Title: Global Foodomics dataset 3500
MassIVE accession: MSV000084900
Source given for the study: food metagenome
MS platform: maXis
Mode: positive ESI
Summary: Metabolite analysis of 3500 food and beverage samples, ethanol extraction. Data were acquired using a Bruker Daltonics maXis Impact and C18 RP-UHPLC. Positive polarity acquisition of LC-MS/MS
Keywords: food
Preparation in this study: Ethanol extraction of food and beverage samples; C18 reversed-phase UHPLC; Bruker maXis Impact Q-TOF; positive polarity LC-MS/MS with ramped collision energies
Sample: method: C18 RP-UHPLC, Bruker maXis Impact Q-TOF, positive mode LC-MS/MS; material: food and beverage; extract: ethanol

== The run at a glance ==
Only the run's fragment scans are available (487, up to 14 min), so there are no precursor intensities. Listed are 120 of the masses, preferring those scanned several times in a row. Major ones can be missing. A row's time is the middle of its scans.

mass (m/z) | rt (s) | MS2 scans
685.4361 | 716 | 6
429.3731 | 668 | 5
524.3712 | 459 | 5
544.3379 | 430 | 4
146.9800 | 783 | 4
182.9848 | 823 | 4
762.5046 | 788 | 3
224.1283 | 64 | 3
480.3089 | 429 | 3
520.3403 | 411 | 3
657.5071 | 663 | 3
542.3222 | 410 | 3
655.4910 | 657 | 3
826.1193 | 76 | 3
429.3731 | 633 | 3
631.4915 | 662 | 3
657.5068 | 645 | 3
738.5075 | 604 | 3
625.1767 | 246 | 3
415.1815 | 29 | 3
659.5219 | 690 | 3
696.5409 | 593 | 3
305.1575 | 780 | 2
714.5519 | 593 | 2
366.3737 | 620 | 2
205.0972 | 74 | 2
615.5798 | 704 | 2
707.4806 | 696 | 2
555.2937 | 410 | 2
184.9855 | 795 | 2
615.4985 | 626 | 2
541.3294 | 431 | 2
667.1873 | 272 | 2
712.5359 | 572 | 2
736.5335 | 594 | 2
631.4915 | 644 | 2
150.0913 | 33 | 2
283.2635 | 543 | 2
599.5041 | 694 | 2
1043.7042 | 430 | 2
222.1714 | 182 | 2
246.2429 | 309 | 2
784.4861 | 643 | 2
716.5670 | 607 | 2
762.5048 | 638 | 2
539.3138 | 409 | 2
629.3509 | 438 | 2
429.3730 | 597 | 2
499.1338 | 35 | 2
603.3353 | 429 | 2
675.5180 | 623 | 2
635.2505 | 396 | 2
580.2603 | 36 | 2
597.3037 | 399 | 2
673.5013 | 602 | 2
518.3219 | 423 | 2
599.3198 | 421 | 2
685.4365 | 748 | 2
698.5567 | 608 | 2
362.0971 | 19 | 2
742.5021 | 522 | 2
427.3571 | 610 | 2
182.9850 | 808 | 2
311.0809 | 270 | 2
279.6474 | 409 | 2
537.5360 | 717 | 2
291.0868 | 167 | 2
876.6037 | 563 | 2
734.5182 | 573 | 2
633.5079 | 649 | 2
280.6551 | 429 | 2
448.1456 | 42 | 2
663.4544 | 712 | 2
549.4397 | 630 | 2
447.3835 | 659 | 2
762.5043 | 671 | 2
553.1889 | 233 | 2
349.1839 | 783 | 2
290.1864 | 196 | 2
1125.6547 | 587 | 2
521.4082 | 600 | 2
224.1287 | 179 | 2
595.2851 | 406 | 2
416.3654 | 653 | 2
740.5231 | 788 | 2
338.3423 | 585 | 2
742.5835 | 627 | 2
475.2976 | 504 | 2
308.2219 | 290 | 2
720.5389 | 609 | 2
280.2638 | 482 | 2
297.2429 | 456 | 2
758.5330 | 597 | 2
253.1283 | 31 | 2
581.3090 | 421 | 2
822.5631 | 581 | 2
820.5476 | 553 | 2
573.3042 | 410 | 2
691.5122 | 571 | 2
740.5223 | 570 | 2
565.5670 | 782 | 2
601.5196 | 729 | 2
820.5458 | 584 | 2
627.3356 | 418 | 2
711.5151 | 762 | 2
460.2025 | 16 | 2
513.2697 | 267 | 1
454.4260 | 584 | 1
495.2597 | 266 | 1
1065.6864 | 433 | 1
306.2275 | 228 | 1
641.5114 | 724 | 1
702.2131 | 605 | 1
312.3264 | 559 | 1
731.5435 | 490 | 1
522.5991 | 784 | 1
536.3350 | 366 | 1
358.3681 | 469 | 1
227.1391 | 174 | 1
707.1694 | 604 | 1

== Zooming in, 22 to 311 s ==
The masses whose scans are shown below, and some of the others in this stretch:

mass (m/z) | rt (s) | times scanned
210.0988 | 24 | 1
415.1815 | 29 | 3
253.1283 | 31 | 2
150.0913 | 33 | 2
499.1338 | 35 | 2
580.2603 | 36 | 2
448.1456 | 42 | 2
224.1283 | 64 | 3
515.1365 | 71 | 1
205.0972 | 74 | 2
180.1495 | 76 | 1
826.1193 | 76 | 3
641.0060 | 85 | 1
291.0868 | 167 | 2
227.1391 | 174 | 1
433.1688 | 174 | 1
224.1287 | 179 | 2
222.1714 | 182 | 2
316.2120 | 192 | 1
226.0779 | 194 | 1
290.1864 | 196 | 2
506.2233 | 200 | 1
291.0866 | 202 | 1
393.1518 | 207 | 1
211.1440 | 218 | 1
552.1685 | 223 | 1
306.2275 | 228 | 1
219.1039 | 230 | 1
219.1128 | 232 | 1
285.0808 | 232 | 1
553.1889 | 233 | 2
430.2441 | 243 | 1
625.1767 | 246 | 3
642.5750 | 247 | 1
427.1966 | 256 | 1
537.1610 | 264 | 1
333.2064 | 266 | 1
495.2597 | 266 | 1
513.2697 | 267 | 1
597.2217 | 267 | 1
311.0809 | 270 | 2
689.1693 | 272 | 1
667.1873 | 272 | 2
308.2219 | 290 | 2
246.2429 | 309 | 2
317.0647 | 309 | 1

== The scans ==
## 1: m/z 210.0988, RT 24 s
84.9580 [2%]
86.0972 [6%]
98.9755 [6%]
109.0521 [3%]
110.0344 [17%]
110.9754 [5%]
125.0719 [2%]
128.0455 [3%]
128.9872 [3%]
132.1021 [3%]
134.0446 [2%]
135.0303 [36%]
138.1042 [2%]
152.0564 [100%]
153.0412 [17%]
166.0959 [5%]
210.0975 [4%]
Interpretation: Likely formula C8H11N5O2 ([M+H]+, ion C8H12N5O2+). (p = 0.97). Class: Imidazopyrimidines.
Annotated peaks:
- 86.0972 = C5H12N+
- 110.0344 = C4H4N3O+
- 135.0303 = C5H3N4O+ (loss of C3H9NO)
- 152.0564 = C5H6N5O+ (loss of C3H6O)
- 153.0412 = C5H5N4O2+ (loss of C3H7N)
- 210.0975 = C8H12N5O2+ (precursor)

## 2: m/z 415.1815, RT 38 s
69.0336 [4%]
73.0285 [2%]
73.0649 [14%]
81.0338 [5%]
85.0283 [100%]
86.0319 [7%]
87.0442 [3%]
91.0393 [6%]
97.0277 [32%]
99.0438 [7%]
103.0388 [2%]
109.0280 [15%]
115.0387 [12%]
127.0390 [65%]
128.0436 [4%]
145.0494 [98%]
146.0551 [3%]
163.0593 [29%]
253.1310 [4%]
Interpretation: Likely formula C16H30O12 ([M+H]+, ion C16H31O12+). (p = 0.98).
Annotated peaks:
- 69.0336 = C4H5O+
- 73.0649 = C4H9O+
- 81.0338 = C5H5O+
- 85.0283 = C4H5O2+
- 91.0393 = C3H7O3+
- 97.0277 = C5H5O2+
- 99.0438 = C5H7O2+
- 109.0280 = C6H5O2+
- 115.0387 = C5H7O3+
- 127.0390 = C6H7O3+
- 145.0494 = C6H9O4+
- 163.0593 = C6H11O5+

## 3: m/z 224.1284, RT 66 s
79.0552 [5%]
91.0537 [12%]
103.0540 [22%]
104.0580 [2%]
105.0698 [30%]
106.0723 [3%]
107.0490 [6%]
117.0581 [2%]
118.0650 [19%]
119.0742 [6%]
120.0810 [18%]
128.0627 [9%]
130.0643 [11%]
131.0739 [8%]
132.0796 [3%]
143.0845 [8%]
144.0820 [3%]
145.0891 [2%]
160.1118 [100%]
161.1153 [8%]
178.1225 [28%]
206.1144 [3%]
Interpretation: Ion formula C12H18NO3+; adduct and structure open. (p = 1.00).
Annotated peaks:
- 91.0537 = C7H7+
- 103.0540 = C8H7+
- 105.0698 = C8H9+
- 107.0490 = C7H7O+
- 118.0650 = C8H8N+
- 120.0810 = C8H10N+
- 130.0643 = C9H8N+
- 143.0845 = C11H11+
- 160.1118 = C11H14N+ (loss of CH2O2 + H2O)
- 178.1225 = C11H16NO+ (loss of CH2O2)

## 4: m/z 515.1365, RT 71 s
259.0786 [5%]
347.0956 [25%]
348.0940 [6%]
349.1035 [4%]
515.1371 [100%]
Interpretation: Likely formula C20H28O14 ([M+Na]+, ion C20H28NaO14+). (p = 0.79).
Ranked candidates for C20H28O14 [M+Na]+:
- COc1cc(C(=O)O)ccc1OC1OC(COC2OC(CO)C(O)C(O)C2O)C(O)C(O)C1O (in silico) 10%
- none of these 90%
Annotated peaks:
- 259.0786 = C9H16NaO7+
- 347.0956 = C12H20NaO10+
- 515.1371 = C20H28NaO14+ (precursor)

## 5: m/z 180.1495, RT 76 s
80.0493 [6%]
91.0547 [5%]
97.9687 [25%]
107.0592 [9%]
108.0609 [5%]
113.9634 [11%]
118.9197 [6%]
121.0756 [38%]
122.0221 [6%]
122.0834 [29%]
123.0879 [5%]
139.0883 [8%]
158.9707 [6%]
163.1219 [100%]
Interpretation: Likely formula C10H17N3 ([M+H]+, ion C10H18N3+). (p = 0.93).
Annotated peaks:
- 80.0493 = C5H6N+
- 91.0547 = C7H7+ (loss of C3H11N3)
- 107.0592 = C6H7N2+ (loss of C4H11N)
- 121.0756 = C7H9N2+ (loss of C3H9N)
- 122.0834 = C7H10N2+•
- 163.1219 = C10H15N2+ (loss of NH3)

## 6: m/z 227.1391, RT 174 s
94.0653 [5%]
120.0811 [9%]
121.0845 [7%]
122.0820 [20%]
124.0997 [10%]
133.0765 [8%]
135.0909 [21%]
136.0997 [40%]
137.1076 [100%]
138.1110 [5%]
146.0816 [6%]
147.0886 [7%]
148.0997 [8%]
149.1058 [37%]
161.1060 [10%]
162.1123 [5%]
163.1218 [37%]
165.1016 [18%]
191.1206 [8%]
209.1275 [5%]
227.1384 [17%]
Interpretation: Likely formula C11H18N2O3 ([M+H]+, ion C11H19N2O3+). (p = 0.98).
Annotated peaks:
- 94.0653 = C6H8N+
- 120.0811 = C8H10N+
- 122.0820 = C4H12NO3+
- 133.0765 = C8H9N2+
- 135.0909 = C8H11N2+ (loss of C3H8O3)
- 136.0997 = C8H12N2+•
- 137.1076 = C8H13N2+ (loss of C3H6O3)
- 146.0816 = C6H12NO3+ (loss of C5H7N)
- 162.1123 = C7H16NO3+ (loss of C4H3N)
- 163.1218 = C10H15N2+ (loss of CH2O2 + H2O)
- 165.1016 = C9H13N2O+ (loss of C2H6O2)
- 209.1275 = C11H17N2O2+ (loss of H2O)
- 227.1384 = C11H19N2O3+ (precursor)

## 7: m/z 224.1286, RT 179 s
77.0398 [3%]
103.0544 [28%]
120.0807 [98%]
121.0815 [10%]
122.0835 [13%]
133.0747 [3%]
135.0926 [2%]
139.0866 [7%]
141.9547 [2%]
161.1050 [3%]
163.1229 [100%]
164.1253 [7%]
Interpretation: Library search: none. No confident formula. Small ions: 163.1229 C10H15N2+, 120.0807 C8H10N+, 103.0544 C8H7+.

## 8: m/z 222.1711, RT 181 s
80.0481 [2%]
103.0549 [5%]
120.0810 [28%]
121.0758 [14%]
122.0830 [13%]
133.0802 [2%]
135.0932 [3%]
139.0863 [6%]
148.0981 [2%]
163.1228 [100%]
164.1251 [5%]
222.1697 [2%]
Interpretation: Likely formula C11H19N5 ([M+H]+, ion C11H20N5+). (p = 0.97).
Annotated peaks:
- 103.0549 = C8H7+
- 120.0810 = C8H10N+
- 121.0758 = C7H9N2+
- 122.0830 = C7H10N2+•
- 163.1228 = C10H15N2+ (loss of CH5N3)
- 222.1697 = C11H20N5+ (precursor)

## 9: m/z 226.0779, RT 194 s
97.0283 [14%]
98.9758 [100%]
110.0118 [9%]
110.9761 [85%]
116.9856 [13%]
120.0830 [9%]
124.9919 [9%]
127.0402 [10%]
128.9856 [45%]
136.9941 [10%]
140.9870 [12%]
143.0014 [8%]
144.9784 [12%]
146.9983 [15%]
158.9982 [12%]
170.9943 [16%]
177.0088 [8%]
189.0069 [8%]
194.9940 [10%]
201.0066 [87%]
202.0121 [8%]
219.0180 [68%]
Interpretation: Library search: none. No confident formula. Small ions: 97.0283 C5H5O2+.

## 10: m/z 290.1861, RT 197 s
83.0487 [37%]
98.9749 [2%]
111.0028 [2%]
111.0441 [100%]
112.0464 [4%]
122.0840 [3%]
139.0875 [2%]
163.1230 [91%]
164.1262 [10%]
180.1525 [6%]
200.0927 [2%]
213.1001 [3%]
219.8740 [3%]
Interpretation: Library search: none. Ranked ion formulas (unconfirmed): C16H24N3O2+, score 0.41. Small ions: 163.1230 C10H15N2+, 111.0441 C6H7O2+, 83.0487 C5H7O+.

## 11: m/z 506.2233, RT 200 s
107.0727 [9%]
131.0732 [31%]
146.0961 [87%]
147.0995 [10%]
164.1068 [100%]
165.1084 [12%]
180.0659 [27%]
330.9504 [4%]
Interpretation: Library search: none. No confident formula. Small ions: 164.1068 C10H14NO+, 146.0961 C10H12N+.

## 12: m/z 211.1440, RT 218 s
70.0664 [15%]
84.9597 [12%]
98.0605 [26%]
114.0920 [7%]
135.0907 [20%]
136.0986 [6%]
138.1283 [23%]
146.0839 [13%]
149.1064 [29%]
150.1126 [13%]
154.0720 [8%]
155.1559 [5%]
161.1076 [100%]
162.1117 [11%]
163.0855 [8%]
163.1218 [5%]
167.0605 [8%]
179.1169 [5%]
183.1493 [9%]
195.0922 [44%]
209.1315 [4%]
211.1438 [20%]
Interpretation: Likely formula C11H18N2O2 ([M+H]+, ion C11H19N2O2+). (p = 0.97).
Annotated peaks:
- 98.0605 = C5H8NO+
- 114.0920 = C6H12NO+ (loss of C5H7NO)
- 135.0907 = C8H11N2+ (loss of C3H8O2)
- 138.1283 = C9H16N+ (loss of C2H3NO2)
- 146.0839 = C9H10N2+•
- 149.1064 = C9H13N2+ (loss of C2H6O2)
- 161.1076 = C10H13N2+
- 163.0855 = C9H11N2O+
- 163.1218 = C10H15N2+ (loss of CH4O2)
- 179.1169 = C10H15N2O+ (loss of CH4O)
- 183.1493 = C10H19N2O+ (loss of CO)
- 211.1438 = C11H19N2O2+ (precursor)

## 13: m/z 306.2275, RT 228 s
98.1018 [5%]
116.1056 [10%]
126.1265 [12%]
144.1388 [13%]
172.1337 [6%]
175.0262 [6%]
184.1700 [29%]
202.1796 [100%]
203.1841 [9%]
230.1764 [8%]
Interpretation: Ion formula probably C15H32NO5+. (p = 0.50).
Annotated peaks:
- 144.1388 = C8H18NO+
- 172.1337 = C9H18NO2+
- 184.1700 = C11H22NO+
- 202.1796 = C11H24NO2+

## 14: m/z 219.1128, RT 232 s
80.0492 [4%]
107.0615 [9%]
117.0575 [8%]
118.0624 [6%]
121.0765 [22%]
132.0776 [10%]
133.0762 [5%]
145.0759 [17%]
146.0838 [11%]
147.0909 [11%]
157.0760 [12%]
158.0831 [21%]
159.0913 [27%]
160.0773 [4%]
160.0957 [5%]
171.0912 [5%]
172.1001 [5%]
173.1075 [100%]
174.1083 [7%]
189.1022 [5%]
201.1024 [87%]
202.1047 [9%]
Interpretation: Likely formula C12H14N2O2 ([M+H]+, ion C12H15N2O2+). (p = 0.99).
Ranked candidates for C12H14N2O2 [M+H]+:
- [5-[(3,6-dimethylpyrazin-2-yl)methyl]furan-2-yl]methanol, Cc1cnc(C)c(Cc2ccc(CO)o2)n1 6%
- [5-[(3,5-dimethylpyrazin-2-yl)methyl]furan-2-yl]methanol, Cc1cnc(Cc2ccc(CO)o2)c(C)n1 5%
- none of these 89%
Annotated peaks:
- 80.0492 = C5H6N+
- 121.0765 = C7H9N2+ (loss of C5H6O2)
- 133.0762 = C8H9N2+ (loss of C4H6O2)
- 145.0759 = C9H9N2+ (loss of C3H6O2)
- 146.0838 = C9H10N2+•
- 147.0909 = C9H11N2+ (loss of C3H4O2)
- 157.0760 = C10H9N2+ (loss of C2H6O2)
- 158.0831 = C10H10N2+•
- 159.0913 = C10H11N2+ (loss of C2H4O2)
- 171.0912 = C11H11N2+ (loss of CH4O2)
- 173.1075 = C11H13N2+ (loss of CH2O2)
- 189.1022 = C11H13N2O+ (loss of CH2O)
- 201.1024 = C12H13N2O+ (loss of H2O)

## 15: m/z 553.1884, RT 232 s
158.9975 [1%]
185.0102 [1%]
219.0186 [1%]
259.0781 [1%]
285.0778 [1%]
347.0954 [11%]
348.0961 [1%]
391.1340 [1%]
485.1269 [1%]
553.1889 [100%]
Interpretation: Likely formula C24H34O13 ([M+Na]+, ion C24H34NaO13+). (p = 0.93).
Annotated peaks:
- 259.0781 = C9H16NaO7+
- 347.0954 = C12H20NaO10+
- 485.1269 = C19H26NaO13+ (loss of C5H8)
- 553.1889 = C24H34NaO13+ (precursor)

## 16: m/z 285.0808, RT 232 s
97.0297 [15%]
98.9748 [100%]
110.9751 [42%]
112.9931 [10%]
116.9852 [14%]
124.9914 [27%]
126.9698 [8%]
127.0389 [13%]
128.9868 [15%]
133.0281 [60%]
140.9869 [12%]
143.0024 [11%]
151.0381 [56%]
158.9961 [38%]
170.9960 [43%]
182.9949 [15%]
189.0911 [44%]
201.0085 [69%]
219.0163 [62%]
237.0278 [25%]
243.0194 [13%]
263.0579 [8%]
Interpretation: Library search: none. No confident formula. Small ions: 127.0389 C6H7O3+.

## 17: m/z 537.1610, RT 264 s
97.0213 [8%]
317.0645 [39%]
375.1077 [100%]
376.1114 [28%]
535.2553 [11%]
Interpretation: Ion formula C25H29O13+; adduct and structure open. (p = 0.97).
Ranked candidates for C25H28O13 [M+H]+:
- Galactobuxin, COc1cc(-c2oc3cc(OC)c(OC)c(O)c3c(=O)c2OC)ccc1OC1OC(CO)C(O)C(O)C1O 12%
- Caviunin 7-O-glucoside, COc1cc(OC)c(-c2coc3cc(OC4OC(CO)C(O)C(O)C4O)c(OC)c(O)c3c2=O)cc1OC 8%
- COc1ccc(-c2oc3cc(OCCO)cc(O)c3c(=O)c2OC2OC(CO)C(O)C(O)C2O)cc1OC 5%
- none of these 75%
Annotated peaks:
- 317.0645 = C16H13O7+
- 375.1077 = C19H19O8+

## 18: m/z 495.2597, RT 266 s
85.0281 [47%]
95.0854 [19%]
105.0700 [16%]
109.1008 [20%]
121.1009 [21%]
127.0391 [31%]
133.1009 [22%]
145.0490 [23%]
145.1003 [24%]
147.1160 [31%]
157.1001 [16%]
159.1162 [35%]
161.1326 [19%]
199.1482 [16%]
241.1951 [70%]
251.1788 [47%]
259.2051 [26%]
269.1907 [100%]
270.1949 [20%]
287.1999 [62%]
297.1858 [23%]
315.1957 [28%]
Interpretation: Ion formula C26H39O9+; adduct and structure open. (p = 0.90).
Annotated peaks:
- 85.0281 = C4H5O2+
- 95.0854 = C7H11+
- 105.0700 = C8H9+
- 109.1008 = C8H13+
- 121.1009 = C9H13+
- 127.0391 = C6H7O3+
- 133.1009 = C10H13+
- 145.0490 = C6H9O4+
- 145.1003 = C11H13+
- 147.1160 = C11H15+
- 157.1001 = C12H13+
- 159.1162 = C12H15+
- 161.1326 = C12H17+
- 199.1482 = C15H19+
- 241.1951 = C18H25+
- 251.1788 = C19H23+
- 259.2051 = C18H27O+
- 287.1999 = C19H27O2+
- 315.1957 = C20H27O3+

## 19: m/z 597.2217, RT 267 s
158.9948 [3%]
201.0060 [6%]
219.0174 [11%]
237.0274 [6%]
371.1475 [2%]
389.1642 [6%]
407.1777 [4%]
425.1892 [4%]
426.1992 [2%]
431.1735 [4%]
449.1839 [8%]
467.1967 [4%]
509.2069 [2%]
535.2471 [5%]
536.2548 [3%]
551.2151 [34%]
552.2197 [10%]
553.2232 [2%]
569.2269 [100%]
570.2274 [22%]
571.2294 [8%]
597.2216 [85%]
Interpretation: Best formula C32H31F3N2O6 as [M+H]+; not identified further.
Annotated peaks:
- 219.0174 = C7H6FNO6+•
- 237.0274 = C11H4F3N2O+
- 551.2151 = C31H30F3N2O4+ (loss of CH2O2)
- 569.2269 = C31H32F3N2O5+ (loss of CO)
- 597.2216 = C32H32F3N2O6+ (precursor)

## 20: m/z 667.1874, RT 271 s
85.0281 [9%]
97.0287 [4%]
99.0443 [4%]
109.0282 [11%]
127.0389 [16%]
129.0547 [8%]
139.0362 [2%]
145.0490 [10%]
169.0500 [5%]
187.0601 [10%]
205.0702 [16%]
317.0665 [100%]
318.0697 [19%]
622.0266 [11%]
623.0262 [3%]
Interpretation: Likely formula C30H34O17 ([M+H]+, ion C30H35O17+).

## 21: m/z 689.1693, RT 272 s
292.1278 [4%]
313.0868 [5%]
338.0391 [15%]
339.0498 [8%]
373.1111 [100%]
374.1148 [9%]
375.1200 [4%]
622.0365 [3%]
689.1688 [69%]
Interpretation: Appears at about the same time as scan 20, and together they fit one molecule, C30H34O17, as [M+H]+ there and [M+Na]+ here. That would make the ion C30H34NaO17+.
Ranked candidates for C30H34O17 [M+Na]+:
- COc1cc(-c2oc3cc(O)cc(O)c3c(=O)c2OC2OC(COC3OC(C)C(O)C(O)C3O)C(O)C(O)C2OC(C)=O)ccc1O 6%
- COc1ccc(-c2oc3cc(O)cc(O)c3c(=O)c2OC2OC(COC3OC(C)C(O)C(O)C3O)C(O)C(O)C2OC(C)=O)cc1O 5%
- none of these 89%
Annotated peaks:
- 338.0391 = C16H11NaO7+•
- 339.0498 = C18H11O7+
- 373.1111 = C14H22NaO10+
- 689.1688 = C30H34NaO17+ (precursor)

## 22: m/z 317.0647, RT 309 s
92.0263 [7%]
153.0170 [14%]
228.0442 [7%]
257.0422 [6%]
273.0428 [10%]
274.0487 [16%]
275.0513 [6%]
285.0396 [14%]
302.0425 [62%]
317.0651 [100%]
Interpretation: Neutral formula C16H12O7 ([M+H]+); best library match Isorhamnetin, SMILES COc1cc(-c2oc3cc(O)cc(O)c3c(=O)c2O)ccc1O. Alternative with the same formula: Tamarixetin (COc1ccc(-c2oc3cc(O)cc(O)c3c(=O)c2O)cc1O).
Annotated peaks:
- 153.0170 = C7H5O4+
- 285.0396 = C15H9O6+ (loss of CH4O)
- 302.0425 = C15H10O7+•
- 317.0651 = C16H13O7+ (precursor)

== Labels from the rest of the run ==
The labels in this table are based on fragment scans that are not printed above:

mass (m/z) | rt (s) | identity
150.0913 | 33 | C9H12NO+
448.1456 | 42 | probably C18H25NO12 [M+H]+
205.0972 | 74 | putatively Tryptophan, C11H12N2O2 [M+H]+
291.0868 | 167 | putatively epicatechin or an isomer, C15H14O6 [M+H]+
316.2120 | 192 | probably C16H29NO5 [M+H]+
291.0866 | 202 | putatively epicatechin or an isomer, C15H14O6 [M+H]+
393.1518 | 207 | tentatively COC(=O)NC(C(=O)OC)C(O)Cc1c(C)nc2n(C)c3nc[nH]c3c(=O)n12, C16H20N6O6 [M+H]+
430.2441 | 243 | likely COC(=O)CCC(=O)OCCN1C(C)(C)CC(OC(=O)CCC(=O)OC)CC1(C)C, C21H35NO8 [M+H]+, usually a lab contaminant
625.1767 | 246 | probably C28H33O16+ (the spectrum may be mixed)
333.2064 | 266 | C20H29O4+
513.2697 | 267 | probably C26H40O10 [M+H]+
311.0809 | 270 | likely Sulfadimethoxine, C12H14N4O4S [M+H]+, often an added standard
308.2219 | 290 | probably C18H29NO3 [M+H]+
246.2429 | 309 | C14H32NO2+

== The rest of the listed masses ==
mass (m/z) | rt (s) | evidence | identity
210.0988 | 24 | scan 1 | probably C8H11N5O2 [M+H]+
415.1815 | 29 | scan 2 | probably C16H30O12 [M+H]+
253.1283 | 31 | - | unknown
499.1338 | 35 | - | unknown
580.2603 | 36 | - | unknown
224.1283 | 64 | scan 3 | C12H18NO3+
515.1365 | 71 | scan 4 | probably C20H28O14 [M+Na]+
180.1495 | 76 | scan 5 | probably C10H17N3 [M+H]+
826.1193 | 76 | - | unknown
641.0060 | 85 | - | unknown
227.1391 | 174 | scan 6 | probably C11H18N2O3 [M+H]+
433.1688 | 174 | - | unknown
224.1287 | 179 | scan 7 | unknown
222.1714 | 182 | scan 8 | probably C11H19N5 [M+H]+
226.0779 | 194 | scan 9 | unknown
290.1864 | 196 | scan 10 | unknown
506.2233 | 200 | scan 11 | unknown
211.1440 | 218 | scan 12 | probably C11H18N2O2 [M+H]+
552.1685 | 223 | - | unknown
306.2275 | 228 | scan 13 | tentatively C15H32NO5+
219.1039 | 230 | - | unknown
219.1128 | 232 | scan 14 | probably C12H14N2O2 [M+H]+
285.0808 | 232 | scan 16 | unknown
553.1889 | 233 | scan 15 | probably C24H34O13 [M+Na]+
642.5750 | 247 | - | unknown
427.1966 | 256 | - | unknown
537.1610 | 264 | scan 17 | C25H29O13+
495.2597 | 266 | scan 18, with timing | probably [M+H-H2O]+ of the molecule that gives 513.2697 (C26H40O10)
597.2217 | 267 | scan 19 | probably C32H31F3N2O6 [M+H]+
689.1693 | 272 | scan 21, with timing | probably [M+Na]+ of the molecule that gives 667.1873 (C30H34O17)
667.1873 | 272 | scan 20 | probably C30H34O17 [M+H]+
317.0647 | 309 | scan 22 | putatively Isorhamnetin or an isomer, C16H12O7 [M+H]+

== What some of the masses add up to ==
- At 267 s, 2 masses probably come from one molecule, C26H40O10: 513.2697 [M+H]+ and 495.2597 [M+H-H2O]+.
- At 272 s, 2 masses probably come from one molecule, C30H34O17: 667.1873 [M+H]+ and 689.1693 [M+Na]+.